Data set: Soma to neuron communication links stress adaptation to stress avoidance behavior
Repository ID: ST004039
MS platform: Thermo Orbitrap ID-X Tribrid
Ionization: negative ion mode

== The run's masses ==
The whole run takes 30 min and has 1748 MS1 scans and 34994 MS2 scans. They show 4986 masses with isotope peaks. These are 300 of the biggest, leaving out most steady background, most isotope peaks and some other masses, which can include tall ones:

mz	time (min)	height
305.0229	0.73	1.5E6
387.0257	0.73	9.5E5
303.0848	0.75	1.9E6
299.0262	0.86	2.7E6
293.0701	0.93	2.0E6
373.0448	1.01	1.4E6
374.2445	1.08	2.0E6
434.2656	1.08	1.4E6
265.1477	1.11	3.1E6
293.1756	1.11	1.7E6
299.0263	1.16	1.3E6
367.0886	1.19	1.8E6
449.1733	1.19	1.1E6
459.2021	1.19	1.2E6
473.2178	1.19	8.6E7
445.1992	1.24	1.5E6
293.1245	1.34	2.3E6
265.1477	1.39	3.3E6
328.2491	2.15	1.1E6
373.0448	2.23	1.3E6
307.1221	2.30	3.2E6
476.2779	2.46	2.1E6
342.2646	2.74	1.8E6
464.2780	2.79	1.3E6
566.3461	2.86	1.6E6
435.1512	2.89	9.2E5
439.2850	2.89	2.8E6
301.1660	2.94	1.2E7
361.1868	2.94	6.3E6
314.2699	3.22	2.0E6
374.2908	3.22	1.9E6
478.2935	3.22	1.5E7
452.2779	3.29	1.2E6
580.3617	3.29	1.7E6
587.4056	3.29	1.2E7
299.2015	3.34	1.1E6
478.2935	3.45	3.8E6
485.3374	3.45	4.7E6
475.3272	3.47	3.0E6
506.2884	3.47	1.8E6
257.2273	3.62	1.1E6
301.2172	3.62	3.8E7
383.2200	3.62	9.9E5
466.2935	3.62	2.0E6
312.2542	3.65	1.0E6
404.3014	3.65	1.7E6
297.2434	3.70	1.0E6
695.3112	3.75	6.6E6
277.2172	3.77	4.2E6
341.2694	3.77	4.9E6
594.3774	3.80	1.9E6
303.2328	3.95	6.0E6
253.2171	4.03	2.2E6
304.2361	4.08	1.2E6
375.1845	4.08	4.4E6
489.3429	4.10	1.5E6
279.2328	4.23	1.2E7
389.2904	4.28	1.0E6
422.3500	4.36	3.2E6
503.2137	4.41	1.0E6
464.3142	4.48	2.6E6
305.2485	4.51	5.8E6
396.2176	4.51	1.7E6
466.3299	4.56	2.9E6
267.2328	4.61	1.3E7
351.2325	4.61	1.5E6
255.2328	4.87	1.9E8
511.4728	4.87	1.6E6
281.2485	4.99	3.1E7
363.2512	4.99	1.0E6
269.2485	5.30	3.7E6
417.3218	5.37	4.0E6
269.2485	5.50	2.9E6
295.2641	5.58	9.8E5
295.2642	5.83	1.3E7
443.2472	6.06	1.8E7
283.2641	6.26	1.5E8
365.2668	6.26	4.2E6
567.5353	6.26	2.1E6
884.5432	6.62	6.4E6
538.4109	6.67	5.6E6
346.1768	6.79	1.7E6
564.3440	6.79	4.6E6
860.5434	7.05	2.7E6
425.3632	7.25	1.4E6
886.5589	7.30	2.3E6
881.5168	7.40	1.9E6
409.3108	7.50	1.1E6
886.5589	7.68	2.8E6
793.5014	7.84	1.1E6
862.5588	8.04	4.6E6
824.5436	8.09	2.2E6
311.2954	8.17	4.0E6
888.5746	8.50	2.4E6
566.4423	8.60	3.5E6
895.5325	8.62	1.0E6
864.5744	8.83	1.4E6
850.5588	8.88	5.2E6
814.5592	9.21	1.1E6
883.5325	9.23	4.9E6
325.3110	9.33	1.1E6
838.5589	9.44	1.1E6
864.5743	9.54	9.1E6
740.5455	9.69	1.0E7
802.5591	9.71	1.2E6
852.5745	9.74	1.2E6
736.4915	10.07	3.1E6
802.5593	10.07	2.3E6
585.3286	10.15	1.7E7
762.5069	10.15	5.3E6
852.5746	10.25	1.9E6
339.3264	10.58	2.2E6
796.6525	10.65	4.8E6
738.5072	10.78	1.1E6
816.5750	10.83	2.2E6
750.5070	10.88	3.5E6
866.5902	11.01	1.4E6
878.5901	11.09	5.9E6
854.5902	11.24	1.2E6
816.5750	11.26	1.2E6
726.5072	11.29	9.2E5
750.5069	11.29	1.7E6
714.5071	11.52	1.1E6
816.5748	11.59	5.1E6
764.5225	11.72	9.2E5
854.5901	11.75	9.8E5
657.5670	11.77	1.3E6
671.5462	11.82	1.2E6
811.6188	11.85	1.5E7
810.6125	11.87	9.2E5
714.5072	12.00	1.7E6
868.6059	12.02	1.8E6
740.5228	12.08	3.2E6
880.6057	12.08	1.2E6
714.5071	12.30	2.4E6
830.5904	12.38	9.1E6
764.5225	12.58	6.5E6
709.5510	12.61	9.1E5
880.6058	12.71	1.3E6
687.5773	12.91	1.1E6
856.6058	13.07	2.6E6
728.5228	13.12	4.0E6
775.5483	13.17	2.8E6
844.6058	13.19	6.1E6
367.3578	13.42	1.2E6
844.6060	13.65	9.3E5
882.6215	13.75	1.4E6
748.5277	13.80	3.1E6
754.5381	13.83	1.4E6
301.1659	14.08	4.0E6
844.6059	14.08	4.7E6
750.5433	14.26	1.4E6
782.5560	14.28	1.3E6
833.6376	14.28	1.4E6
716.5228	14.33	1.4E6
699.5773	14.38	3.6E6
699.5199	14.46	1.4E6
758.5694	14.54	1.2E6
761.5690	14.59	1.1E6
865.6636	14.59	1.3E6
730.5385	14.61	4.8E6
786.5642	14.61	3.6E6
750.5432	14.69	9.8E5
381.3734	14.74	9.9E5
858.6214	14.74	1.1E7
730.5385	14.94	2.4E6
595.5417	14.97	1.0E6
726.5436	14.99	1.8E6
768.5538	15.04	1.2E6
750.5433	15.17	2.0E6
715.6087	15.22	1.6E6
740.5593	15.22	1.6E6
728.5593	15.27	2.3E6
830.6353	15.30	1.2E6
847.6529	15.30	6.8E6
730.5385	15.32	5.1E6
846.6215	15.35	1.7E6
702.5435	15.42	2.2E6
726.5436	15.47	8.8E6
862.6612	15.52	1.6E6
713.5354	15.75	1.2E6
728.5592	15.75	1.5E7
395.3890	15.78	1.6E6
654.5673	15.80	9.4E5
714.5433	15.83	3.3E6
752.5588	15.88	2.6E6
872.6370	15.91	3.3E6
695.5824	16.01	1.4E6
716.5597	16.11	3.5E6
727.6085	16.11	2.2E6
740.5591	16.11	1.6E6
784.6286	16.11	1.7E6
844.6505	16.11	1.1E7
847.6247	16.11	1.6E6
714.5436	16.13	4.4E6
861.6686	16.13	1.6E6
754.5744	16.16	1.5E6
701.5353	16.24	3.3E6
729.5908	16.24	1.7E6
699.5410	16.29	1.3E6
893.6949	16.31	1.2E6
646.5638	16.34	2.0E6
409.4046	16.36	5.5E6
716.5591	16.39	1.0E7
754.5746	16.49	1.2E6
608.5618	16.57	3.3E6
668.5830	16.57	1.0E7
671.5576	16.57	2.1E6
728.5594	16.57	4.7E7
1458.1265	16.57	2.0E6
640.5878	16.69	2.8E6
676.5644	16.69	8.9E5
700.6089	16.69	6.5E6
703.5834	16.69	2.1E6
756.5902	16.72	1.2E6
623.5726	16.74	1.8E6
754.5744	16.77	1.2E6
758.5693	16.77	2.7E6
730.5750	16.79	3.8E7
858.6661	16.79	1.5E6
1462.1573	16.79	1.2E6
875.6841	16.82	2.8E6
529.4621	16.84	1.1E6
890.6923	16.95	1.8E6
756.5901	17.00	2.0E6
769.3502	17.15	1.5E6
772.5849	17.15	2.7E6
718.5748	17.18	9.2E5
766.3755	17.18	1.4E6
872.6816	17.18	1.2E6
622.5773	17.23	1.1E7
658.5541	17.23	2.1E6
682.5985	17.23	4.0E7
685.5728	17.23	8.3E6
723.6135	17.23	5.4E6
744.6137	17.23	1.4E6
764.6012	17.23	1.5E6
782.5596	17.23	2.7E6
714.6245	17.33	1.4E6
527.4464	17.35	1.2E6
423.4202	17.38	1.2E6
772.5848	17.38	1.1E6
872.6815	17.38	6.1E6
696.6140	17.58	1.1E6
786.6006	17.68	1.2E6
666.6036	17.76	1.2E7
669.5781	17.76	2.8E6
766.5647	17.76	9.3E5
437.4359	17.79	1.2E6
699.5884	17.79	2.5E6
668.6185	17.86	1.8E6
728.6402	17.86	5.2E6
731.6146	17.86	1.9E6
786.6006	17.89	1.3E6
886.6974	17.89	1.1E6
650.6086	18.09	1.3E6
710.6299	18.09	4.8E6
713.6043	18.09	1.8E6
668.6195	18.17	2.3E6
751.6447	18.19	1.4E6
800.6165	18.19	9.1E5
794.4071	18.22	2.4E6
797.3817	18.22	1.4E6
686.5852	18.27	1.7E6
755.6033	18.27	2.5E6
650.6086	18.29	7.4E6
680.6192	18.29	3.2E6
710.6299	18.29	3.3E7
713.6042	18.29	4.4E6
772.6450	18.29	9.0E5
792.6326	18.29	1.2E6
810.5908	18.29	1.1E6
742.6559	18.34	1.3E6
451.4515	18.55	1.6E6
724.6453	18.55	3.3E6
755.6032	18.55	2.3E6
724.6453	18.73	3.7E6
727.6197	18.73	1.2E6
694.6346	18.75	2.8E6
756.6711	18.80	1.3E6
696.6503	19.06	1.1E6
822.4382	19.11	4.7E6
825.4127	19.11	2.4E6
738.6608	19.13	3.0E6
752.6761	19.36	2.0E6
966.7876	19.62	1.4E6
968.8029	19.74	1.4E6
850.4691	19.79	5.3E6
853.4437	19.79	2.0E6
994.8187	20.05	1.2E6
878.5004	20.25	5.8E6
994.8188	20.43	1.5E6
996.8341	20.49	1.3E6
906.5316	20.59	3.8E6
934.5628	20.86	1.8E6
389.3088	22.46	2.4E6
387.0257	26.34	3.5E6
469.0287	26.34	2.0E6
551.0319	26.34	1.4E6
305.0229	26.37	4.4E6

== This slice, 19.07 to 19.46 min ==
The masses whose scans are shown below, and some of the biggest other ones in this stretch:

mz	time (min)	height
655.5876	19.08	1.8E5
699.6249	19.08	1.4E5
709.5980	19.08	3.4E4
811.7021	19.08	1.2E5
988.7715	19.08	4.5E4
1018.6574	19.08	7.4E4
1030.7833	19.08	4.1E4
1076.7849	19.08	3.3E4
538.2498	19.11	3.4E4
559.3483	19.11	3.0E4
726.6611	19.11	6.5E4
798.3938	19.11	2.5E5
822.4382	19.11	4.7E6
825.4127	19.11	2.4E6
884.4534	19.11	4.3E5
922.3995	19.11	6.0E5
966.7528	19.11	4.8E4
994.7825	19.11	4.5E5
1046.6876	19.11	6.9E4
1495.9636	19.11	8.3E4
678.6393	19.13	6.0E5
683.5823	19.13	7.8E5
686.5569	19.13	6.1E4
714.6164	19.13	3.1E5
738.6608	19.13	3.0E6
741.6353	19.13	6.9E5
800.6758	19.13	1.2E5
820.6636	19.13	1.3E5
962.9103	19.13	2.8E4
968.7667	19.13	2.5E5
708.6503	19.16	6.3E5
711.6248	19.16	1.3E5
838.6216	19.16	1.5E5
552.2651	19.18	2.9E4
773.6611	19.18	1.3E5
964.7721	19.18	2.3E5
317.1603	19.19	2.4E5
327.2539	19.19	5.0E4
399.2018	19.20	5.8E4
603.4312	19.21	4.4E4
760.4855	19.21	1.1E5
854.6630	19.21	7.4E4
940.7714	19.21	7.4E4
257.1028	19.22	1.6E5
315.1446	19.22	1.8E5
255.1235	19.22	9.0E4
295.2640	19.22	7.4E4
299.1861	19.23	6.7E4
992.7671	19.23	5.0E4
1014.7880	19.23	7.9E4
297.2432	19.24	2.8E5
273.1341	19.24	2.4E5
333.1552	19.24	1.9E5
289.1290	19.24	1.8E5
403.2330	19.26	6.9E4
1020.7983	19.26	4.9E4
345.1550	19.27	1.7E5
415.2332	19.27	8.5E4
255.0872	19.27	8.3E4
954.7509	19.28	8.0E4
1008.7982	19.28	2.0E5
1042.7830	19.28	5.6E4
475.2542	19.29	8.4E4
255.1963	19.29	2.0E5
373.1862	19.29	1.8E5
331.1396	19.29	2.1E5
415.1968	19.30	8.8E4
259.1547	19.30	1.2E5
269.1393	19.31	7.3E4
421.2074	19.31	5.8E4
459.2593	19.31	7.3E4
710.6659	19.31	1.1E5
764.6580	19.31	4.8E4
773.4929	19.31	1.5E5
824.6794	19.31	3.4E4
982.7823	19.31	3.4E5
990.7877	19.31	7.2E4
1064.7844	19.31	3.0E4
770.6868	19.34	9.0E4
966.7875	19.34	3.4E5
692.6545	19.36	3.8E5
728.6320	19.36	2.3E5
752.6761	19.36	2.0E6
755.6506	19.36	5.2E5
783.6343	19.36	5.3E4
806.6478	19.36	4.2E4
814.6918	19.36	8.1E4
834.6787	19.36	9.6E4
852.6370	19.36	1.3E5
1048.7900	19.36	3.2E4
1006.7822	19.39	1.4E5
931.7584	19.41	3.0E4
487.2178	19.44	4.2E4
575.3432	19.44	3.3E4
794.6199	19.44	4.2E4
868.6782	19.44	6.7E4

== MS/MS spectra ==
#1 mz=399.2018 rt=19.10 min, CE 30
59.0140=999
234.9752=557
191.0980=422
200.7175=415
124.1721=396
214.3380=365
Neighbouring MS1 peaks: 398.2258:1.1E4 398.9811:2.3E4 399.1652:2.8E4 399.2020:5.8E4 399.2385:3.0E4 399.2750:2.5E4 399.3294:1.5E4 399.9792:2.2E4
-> Best ion formula, uncertain: C20H31O8-. Much of the strong signal is not assigned to this ion. The spectrum may be mixed.

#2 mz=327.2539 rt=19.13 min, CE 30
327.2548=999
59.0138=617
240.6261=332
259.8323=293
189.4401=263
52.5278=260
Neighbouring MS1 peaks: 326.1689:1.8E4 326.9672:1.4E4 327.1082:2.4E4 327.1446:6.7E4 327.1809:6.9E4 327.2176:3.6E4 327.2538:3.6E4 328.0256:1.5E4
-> Composition C19H35O4-; not identified further. This scan alone may not settle the call. The spectrum may be mixed.

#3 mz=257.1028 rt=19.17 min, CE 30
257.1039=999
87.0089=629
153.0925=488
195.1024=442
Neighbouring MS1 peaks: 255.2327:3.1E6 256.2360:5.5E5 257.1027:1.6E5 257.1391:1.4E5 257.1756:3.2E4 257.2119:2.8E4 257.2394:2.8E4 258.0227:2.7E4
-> C12H17O6-; most likely C12H18O6 as [M-H]-. No structure assigned. The spectrum may be mixed.
Peaks:
- 87.0089 C3H3O3-
- 153.0925 C9H13O2-
- 195.1024 C11H15O3- (loss of CH2O3)
- 257.1039 precursor

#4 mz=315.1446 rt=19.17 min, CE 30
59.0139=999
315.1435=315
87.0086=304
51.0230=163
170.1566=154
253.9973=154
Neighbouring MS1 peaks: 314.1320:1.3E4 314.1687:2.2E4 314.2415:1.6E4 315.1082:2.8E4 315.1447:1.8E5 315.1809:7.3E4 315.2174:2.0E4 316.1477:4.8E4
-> Best ion formula, uncertain: C15H23O7-.
Peaks:
- 59.0139 C2H3O2-
- 87.0086 C3H3O3-
- 315.1435 precursor

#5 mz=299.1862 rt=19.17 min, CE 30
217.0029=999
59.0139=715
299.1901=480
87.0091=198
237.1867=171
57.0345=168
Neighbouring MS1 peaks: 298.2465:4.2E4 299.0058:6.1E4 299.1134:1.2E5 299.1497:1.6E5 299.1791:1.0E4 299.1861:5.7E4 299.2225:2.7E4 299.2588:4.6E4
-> Best ion formula, uncertain: C16H27O5-. This scan alone may not settle the call. The spectrum may be mixed.
Peaks:
- 57.0345 C3H5O-
- 59.0139 C2H3O2-
- 87.0091 C3H3O3-
- 237.1867 C15H25O2- (loss of CH2O3)

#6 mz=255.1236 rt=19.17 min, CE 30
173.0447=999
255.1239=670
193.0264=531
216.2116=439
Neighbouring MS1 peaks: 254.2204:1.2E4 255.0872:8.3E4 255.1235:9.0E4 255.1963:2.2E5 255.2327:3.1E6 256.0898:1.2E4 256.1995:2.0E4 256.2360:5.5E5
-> Best ion formula, uncertain: C13H19O5-. This scan alone may not settle the call. The spectrum may be mixed.
Peaks:
- 173.0447 C7H9O5- (loss of C6H10)
- 255.1239 precursor

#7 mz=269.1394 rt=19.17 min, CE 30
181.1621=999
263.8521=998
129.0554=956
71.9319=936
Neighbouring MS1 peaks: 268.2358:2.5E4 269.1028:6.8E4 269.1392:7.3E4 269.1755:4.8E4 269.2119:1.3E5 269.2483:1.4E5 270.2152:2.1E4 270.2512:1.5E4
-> Best ion formula, uncertain: C14H21O5-. This scan alone may not settle the call. The spectrum may be mixed.

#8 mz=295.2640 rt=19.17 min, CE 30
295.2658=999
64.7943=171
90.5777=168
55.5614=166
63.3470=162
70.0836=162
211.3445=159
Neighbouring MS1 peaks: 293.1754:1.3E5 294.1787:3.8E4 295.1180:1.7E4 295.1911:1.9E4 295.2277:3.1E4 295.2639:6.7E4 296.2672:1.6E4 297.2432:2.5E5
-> Composition C19H35O2-; not identified further. May be an in-source fragment. The spectrum may be mixed.

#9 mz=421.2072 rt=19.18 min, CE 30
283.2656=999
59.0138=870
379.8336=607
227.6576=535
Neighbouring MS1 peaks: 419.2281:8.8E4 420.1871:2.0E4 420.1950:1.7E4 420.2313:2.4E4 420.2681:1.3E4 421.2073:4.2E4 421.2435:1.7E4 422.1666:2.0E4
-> Best ion formula, uncertain: C19H33O10-. This scan alone may not settle the call. Much of the strong signal is not assigned to this ion.

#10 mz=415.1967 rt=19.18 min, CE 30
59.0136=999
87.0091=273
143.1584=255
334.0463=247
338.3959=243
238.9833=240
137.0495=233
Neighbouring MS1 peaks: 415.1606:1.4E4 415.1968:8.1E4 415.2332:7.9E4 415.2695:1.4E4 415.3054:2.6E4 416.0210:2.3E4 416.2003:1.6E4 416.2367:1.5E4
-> Composition C20H31O9-; not identified further. This scan alone may not settle the call. The spectrum may be mixed.
Peaks:
- 59.0136 C2H3O2-
- 87.0091 C3H3O3-

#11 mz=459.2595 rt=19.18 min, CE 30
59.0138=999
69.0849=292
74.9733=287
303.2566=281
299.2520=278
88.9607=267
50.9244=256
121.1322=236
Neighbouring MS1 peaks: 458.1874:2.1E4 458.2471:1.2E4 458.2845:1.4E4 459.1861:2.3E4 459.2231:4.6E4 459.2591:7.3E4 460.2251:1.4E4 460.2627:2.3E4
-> Best ion formula, uncertain: C23H39O9-. This scan alone may not settle the call. Much of the strong signal is not assigned to this ion. The spectrum may be mixed.

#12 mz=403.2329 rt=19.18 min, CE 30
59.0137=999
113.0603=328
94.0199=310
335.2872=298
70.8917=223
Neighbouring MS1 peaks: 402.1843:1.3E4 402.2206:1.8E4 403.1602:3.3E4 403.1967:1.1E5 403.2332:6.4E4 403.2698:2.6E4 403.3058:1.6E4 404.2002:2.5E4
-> Best ion formula, uncertain: C20H35O8-. The spectrum may be mixed.
Peaks:
- 59.0137 C2H3O2-
- 113.0603 C6H9O2-

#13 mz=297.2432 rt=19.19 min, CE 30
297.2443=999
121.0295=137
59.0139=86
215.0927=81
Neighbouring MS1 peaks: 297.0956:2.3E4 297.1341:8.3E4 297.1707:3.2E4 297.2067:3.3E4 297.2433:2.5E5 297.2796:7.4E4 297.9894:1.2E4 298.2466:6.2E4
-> Composition C18H33O3-; not identified further. The spectrum may be mixed.

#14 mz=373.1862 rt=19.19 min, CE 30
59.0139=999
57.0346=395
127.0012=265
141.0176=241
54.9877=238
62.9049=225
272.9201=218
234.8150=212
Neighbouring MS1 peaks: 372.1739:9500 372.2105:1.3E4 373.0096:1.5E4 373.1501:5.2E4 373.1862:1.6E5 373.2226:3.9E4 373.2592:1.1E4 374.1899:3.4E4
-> Best ion formula, uncertain: C18H29O8-. Much of the strong signal is not assigned to this ion.

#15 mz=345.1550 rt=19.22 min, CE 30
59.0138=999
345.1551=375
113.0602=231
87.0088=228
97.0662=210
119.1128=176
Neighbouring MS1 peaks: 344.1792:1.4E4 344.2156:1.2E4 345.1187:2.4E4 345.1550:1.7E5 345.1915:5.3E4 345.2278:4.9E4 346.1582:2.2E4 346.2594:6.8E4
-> Composition C16H25O8-; not identified further.
Peaks:
- 59.0138 C2H3O2-
- 87.0088 C3H3O3-
- 97.0662 C6H9O-
- 113.0602 C6H9O2-
- 345.1551 precursor

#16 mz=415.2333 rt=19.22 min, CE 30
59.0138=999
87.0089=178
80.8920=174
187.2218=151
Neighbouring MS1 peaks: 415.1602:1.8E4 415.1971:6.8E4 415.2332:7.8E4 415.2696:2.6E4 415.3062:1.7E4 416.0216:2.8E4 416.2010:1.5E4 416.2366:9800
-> Composition C21H35O8-; not identified further.
Peaks:
- 59.0138 C2H3O2-
- 87.0089 C3H3O3-

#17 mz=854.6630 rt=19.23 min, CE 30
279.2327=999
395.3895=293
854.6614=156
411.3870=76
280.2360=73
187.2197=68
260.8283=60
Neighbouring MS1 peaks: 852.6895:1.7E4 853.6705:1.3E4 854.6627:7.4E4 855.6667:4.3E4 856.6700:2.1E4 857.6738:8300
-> C49H93NO8P-; most likely C49H94NO8P as [M-H]-. No structure assigned.
Peaks:
- 279.2327 C18H31O2-
- 395.3895 C26H51O2-
- 854.6614 precursor

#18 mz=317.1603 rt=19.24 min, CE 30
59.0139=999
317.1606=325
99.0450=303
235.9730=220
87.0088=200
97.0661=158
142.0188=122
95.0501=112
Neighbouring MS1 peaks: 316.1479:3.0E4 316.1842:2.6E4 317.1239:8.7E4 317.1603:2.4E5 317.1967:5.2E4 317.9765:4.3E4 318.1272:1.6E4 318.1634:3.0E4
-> Best ion formula, uncertain: C15H25O7-.
Peaks:
- 59.0139 C2H3O2-
- 87.0088 C3H3O3-
- 95.0501 C6H7O-
- 97.0661 C6H9O-
- 99.0450 C5H7O2-
- 317.1606 precursor

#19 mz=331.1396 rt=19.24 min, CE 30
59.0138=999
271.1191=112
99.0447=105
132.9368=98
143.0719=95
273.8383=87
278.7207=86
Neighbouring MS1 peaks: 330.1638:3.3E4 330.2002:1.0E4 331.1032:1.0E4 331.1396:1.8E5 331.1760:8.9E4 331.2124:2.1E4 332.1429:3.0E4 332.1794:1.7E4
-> Composition C15H23O8-; not identified further.
Peaks:
- 59.0138 C2H3O2-
- 99.0447 C5H7O2-
- 143.0719 C7H11O3-
- 271.1191 C13H19O6- (loss of C2H4O2)

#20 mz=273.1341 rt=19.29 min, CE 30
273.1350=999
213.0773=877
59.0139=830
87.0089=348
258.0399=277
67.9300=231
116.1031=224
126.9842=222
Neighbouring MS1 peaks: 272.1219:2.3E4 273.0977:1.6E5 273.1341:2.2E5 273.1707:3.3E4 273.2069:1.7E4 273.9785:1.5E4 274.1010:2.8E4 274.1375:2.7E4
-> Composition C13H21O6-; not identified further.
Peaks:
- 59.0139 C2H3O2-
- 87.0089 C3H3O3-
- 213.0773 C10H13O5- (loss of C3H8O)
- 273.1350 precursor

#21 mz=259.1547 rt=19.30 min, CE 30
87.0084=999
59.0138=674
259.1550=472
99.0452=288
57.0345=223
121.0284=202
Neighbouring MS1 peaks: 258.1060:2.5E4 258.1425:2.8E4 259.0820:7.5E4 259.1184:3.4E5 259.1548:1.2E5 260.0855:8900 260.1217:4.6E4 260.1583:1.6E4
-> Composition C13H23O5-; not identified further.
Peaks:
- 57.0345 C3H5O-
- 59.0138 C2H3O2-
- 87.0084 C3H3O3-
- 99.0452 C5H7O2-
- 259.1550 precursor

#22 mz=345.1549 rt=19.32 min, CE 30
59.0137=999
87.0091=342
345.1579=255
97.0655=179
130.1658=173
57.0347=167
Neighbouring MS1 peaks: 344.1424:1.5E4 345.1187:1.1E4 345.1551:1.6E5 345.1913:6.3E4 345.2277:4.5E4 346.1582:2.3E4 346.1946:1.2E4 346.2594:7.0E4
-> Composition C16H25O8-; not identified further.
Peaks:
- 57.0347 C3H5O-
- 59.0137 C2H3O2-
- 87.0091 C3H3O3-
- 97.0655 C6H9O-
- 345.1579 precursor

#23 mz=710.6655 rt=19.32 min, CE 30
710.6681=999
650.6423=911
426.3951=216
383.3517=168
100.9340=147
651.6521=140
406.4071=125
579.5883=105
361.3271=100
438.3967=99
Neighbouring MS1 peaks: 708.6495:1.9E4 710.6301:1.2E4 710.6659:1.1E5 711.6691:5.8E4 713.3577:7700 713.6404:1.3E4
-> Composition C44H88NO5-; not identified further.

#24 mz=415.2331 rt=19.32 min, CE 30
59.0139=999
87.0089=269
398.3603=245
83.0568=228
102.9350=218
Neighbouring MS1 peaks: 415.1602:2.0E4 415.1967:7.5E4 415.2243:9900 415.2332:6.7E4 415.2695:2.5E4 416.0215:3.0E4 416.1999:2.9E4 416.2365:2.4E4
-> Composition C21H35O8-; not identified further.
Peaks:
- 59.0139 C2H3O2-
- 87.0089 C3H3O3-

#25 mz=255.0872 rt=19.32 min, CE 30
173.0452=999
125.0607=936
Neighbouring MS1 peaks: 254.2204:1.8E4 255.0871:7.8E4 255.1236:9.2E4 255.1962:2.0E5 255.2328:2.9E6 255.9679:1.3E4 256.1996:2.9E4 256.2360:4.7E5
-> Composition C12H15O6-; not identified further.
Peaks:
- 125.0607 C7H9O2-
- 173.0452 C7H9O5- (loss of C5H6O)

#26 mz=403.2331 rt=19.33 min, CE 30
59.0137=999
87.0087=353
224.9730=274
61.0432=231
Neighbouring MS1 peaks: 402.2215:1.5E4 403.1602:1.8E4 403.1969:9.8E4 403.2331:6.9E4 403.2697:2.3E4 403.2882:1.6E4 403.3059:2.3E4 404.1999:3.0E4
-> Composition C20H35O8-; not identified further.
Peaks:
- 59.0137 C2H3O2-
- 87.0087 C3H3O3-

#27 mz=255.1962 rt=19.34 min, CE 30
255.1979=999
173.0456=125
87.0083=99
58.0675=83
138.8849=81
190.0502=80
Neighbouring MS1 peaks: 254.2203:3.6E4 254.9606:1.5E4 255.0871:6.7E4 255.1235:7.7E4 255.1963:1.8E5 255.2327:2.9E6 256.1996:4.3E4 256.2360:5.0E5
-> Best ion formula, uncertain: C15H27O3-. The spectrum may be mixed.

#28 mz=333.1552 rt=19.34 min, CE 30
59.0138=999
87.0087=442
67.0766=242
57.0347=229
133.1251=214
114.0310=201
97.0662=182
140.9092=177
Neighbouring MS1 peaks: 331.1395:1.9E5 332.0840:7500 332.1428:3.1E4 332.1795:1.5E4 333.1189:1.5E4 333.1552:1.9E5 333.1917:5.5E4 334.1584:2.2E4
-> Best ion formula, uncertain: C15H25O8-.
Peaks:
- 57.0347 C3H5O-
- 59.0138 C2H3O2-
- 87.0087 C3H3O3-
- 97.0662 C6H9O-

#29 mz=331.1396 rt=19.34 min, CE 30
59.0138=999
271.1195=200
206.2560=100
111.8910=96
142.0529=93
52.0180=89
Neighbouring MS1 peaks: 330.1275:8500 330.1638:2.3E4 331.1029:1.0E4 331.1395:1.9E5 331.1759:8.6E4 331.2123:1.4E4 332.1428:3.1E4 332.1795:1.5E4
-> Composition C15H23O8-; not identified further.
Peaks:
- 59.0138 C2H3O2-
- 271.1195 C13H19O6- (loss of C2H4O2)

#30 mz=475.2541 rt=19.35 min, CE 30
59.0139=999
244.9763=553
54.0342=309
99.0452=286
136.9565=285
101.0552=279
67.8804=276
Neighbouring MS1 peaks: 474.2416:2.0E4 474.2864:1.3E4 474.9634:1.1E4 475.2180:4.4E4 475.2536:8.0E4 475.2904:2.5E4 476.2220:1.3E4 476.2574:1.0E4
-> Best ion formula, uncertain: C23H39O10-. This scan alone may not settle the call.

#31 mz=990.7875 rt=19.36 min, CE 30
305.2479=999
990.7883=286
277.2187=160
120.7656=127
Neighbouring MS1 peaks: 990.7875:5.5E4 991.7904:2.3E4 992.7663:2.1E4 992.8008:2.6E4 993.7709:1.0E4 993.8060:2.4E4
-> Best ion formula, uncertain: C59H109NO8P-. This scan alone may not settle the call.
Peaks:
- 305.2479 C20H33O2-
- 990.7883 precursor
Possible structures for C59H110NO8P [M-H]- (probability):
- CCC=CCC=CCC=CCCCCCCCCCC(=O)OC(COC=CCCCCCCCCCCCCCCCCCC)COP(=O)(O)OCCNC(=O)CCCCCCCCCCCCC (3%)
- CCC=CCC=CCC=CCCCCCCCCCC(=O)OC(COC=CCCCCCCCCCCCCCCCCCCCC)COP(=O)(O)OCCNC(=O)CCCCCCCCCCC (3%)
- CCC=CCC=CCC=CCCCCCCCCCC(=O)OC(COC=CCCCCCCCCCCCCCCCCCCCCCC)COP(=O)(O)OCCNC(=O)CCCCCCCCC (3%)
- CCC=CCC=CCC=CCCCCCCCCCC(=O)OC(COC=CCCCCCCCCCCCCCCCCCCCCCCCCCC)COP(=O)(O)OCCNC(=O)CCCCC (3%)
- other (88%)

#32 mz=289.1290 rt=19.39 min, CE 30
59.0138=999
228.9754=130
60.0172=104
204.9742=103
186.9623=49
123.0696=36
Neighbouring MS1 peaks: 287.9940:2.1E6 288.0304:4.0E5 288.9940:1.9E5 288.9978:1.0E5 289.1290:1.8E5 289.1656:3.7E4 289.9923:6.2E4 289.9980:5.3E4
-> Composition C13H21O7-; not identified further. This ion alone may not settle the call.
Peaks:
- 59.0138 C2H3O2-

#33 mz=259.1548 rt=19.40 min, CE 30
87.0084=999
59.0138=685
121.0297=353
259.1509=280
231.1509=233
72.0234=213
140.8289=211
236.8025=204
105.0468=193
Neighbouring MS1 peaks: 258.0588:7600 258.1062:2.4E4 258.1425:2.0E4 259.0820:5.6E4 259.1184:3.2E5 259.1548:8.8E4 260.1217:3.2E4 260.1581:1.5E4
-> Composition C13H23O5-; not identified further.
Peaks:
- 59.0138 C2H3O2-
- 87.0084 C3H3O3-
- 121.0297 C7H5O2-

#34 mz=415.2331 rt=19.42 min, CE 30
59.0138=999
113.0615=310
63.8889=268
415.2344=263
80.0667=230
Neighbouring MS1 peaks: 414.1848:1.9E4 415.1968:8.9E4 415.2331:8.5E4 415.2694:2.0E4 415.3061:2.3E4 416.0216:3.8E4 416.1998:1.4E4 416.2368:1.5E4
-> Composition C21H35O8-; not identified further.
Peaks:
- 59.0138 C2H3O2-
- 113.0615 C6H9O2-
- 415.2344 precursor

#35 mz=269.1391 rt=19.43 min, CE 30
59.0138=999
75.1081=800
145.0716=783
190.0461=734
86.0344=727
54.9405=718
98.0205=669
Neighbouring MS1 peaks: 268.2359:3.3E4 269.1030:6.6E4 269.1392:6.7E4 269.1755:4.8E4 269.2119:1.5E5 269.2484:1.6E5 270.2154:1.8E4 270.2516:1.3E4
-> Best ion formula, uncertain: C14H21O5-. This scan alone may not settle the call. The spectrum may be mixed.

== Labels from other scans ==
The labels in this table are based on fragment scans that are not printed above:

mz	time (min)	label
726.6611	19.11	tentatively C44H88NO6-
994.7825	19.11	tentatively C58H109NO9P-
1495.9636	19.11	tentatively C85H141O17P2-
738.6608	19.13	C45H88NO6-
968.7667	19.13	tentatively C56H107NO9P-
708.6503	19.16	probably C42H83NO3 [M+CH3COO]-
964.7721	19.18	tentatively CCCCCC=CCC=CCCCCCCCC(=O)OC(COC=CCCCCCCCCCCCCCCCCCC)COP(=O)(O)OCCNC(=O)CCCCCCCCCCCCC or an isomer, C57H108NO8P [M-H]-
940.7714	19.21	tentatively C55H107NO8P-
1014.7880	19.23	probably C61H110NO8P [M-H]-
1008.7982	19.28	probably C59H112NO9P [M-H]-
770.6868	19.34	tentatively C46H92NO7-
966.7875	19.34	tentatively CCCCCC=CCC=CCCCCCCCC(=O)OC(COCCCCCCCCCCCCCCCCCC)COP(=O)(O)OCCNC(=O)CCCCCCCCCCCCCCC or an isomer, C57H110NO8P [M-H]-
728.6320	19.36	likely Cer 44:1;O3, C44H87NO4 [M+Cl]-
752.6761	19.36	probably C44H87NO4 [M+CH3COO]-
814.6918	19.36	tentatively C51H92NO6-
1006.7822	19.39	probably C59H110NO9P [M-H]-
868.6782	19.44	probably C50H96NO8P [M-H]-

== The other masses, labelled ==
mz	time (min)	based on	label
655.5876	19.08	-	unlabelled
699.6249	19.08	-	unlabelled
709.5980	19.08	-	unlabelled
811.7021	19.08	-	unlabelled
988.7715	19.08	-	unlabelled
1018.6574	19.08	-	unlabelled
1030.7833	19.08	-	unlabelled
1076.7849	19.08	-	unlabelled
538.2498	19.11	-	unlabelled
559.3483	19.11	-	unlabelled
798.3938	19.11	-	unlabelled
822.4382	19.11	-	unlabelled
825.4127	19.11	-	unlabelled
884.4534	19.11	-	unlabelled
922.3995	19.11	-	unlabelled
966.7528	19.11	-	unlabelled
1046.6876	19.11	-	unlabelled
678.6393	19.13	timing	probably [M-H]- of the molecule that gives 738.6608 (C43H85NO4)
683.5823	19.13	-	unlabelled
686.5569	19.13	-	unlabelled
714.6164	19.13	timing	probably [M+Cl]- of the molecule that gives 738.6608 (C43H85NO4)
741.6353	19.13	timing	probably [M+NO3]- of the molecule that gives 738.6608 (C43H85NO4)
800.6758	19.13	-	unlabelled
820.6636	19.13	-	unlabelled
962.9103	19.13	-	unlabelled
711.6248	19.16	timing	probably [M+NO3]- of the molecule that gives 708.6503 (C42H83NO3)
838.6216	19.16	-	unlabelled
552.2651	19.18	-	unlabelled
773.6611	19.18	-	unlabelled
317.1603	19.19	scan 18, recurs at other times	tentatively C15H25O7- (perhaps background, or a peak's tail)
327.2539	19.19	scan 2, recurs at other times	probably C19H35O4- (the spectrum may be mixed) (perhaps background, or a peak's tail)
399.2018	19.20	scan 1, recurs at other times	tentatively C20H31O8- (the spectrum may be mixed) (perhaps background, or a peak's tail)
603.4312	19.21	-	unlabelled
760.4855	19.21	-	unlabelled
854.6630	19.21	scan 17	probably C49H94NO8P [M-H]-
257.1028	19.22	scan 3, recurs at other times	probably C12H18O6 [M-H]- (the spectrum may be mixed) (perhaps background, or a peak's tail)
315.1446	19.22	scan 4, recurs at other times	tentatively C15H23O7- (perhaps background, or a peak's tail)
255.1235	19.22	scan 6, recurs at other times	tentatively C13H19O5- (the spectrum may be mixed) (perhaps background, or a peak's tail)
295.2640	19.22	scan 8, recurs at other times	probably C19H35O2- (the spectrum may be mixed) (perhaps background, or a peak's tail)
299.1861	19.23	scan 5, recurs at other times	tentatively C16H27O5- (the spectrum may be mixed) (perhaps background, or a peak's tail)
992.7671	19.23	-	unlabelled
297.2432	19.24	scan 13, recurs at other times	probably C18H33O3- (the spectrum may be mixed) (perhaps background, or a peak's tail)
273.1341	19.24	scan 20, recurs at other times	C13H21O6- (perhaps background, or a peak's tail)
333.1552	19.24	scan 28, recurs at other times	tentatively C15H25O8- (perhaps background, or a peak's tail)
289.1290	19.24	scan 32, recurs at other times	probably C13H21O7- (perhaps background, or a peak's tail)
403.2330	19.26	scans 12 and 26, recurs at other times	tentatively C20H35O8- (the spectrum may be mixed) (perhaps background, or a peak's tail)
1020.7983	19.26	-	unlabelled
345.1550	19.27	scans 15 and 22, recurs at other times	C16H25O8- (perhaps background, or a peak's tail)
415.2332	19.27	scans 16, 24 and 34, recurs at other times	C21H35O8- (perhaps background, or a peak's tail)
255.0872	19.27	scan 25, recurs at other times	C12H15O6- (perhaps background, or a peak's tail)
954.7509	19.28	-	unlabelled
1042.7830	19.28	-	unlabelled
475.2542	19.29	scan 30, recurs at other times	tentatively C23H39O10- (perhaps background, or a peak's tail)
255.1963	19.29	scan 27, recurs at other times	tentatively C15H27O3- (the spectrum may be mixed) (perhaps background, or a peak's tail)
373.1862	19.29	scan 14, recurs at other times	tentatively C18H29O8- (the spectrum may be mixed) (perhaps background, or a peak's tail)
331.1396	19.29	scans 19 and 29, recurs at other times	C15H23O8- (perhaps background, or a peak's tail)
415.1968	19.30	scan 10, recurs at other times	probably C20H31O9- (the spectrum may be mixed) (perhaps background, or a peak's tail)
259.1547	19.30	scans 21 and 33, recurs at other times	C13H23O5- (perhaps background, or a peak's tail)
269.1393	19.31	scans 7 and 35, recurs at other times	tentatively C14H21O5- (the spectrum may be mixed) (perhaps background, or a peak's tail)
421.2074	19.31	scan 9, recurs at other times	tentatively C19H33O10- (the spectrum may be mixed) (perhaps background, or a peak's tail)
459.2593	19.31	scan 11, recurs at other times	tentatively C23H39O9- (the spectrum may be mixed) (perhaps background, or a peak's tail)
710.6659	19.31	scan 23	probably C44H88NO5-
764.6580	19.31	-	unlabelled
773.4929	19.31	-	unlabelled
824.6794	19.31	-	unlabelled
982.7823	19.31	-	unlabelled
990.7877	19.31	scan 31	tentatively C59H109NO8P-
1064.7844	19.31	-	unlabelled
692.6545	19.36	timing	probably [M-H]- of the molecule that gives 728.6320 (likely Cer 44:1;O3)
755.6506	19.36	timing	probably [M+NO3]- of the molecule that gives 728.6320 (likely Cer 44:1;O3)
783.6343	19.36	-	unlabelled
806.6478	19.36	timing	probably [M+CF3COO]- of the molecule that gives 728.6320 (likely Cer 44:1;O3)
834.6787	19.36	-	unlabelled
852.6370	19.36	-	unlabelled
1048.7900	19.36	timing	probably [M-H+CH3COONa]- of the molecule that gives 966.7875 (C57H110NO8P)
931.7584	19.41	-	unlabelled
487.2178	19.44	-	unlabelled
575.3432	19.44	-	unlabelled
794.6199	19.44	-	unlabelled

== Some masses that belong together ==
- At 19.13 min, 4 masses probably come from one molecule, C43H85NO4: 738.6608 [M+CH3COO]-, 678.6393 [M-H]-, 714.6164 [M+Cl]- and 741.6353 [M+NO3]-.
- At 19.16 min, 2 masses probably come from one molecule, C42H83NO3: 708.6503 [M+CH3COO]- and 711.6248 [M+NO3]-.
- At 19.34 min, 2 masses probably come from one molecule, tentatively CCCCCC=CCC=CCCCCCCCC(=O)OC(COCCCCCCCCCCCCCCCCCC)COP(=O)(O)OCCNC(=O)CCCCCCCCCCCCCCC or an isomer (C57H110NO8P): 966.7875 [M-H]- and 1048.7900 [M-H+CH3COONa]-.
- At 19.36 min, 4 masses probably come from one molecule, likely Cer 44:1;O3 (C44H87NO4): 728.6320 [M+Cl]-, 692.6545 [M-H]-, 755.6506 [M+NO3]- and 806.6478 [M+CF3COO]-.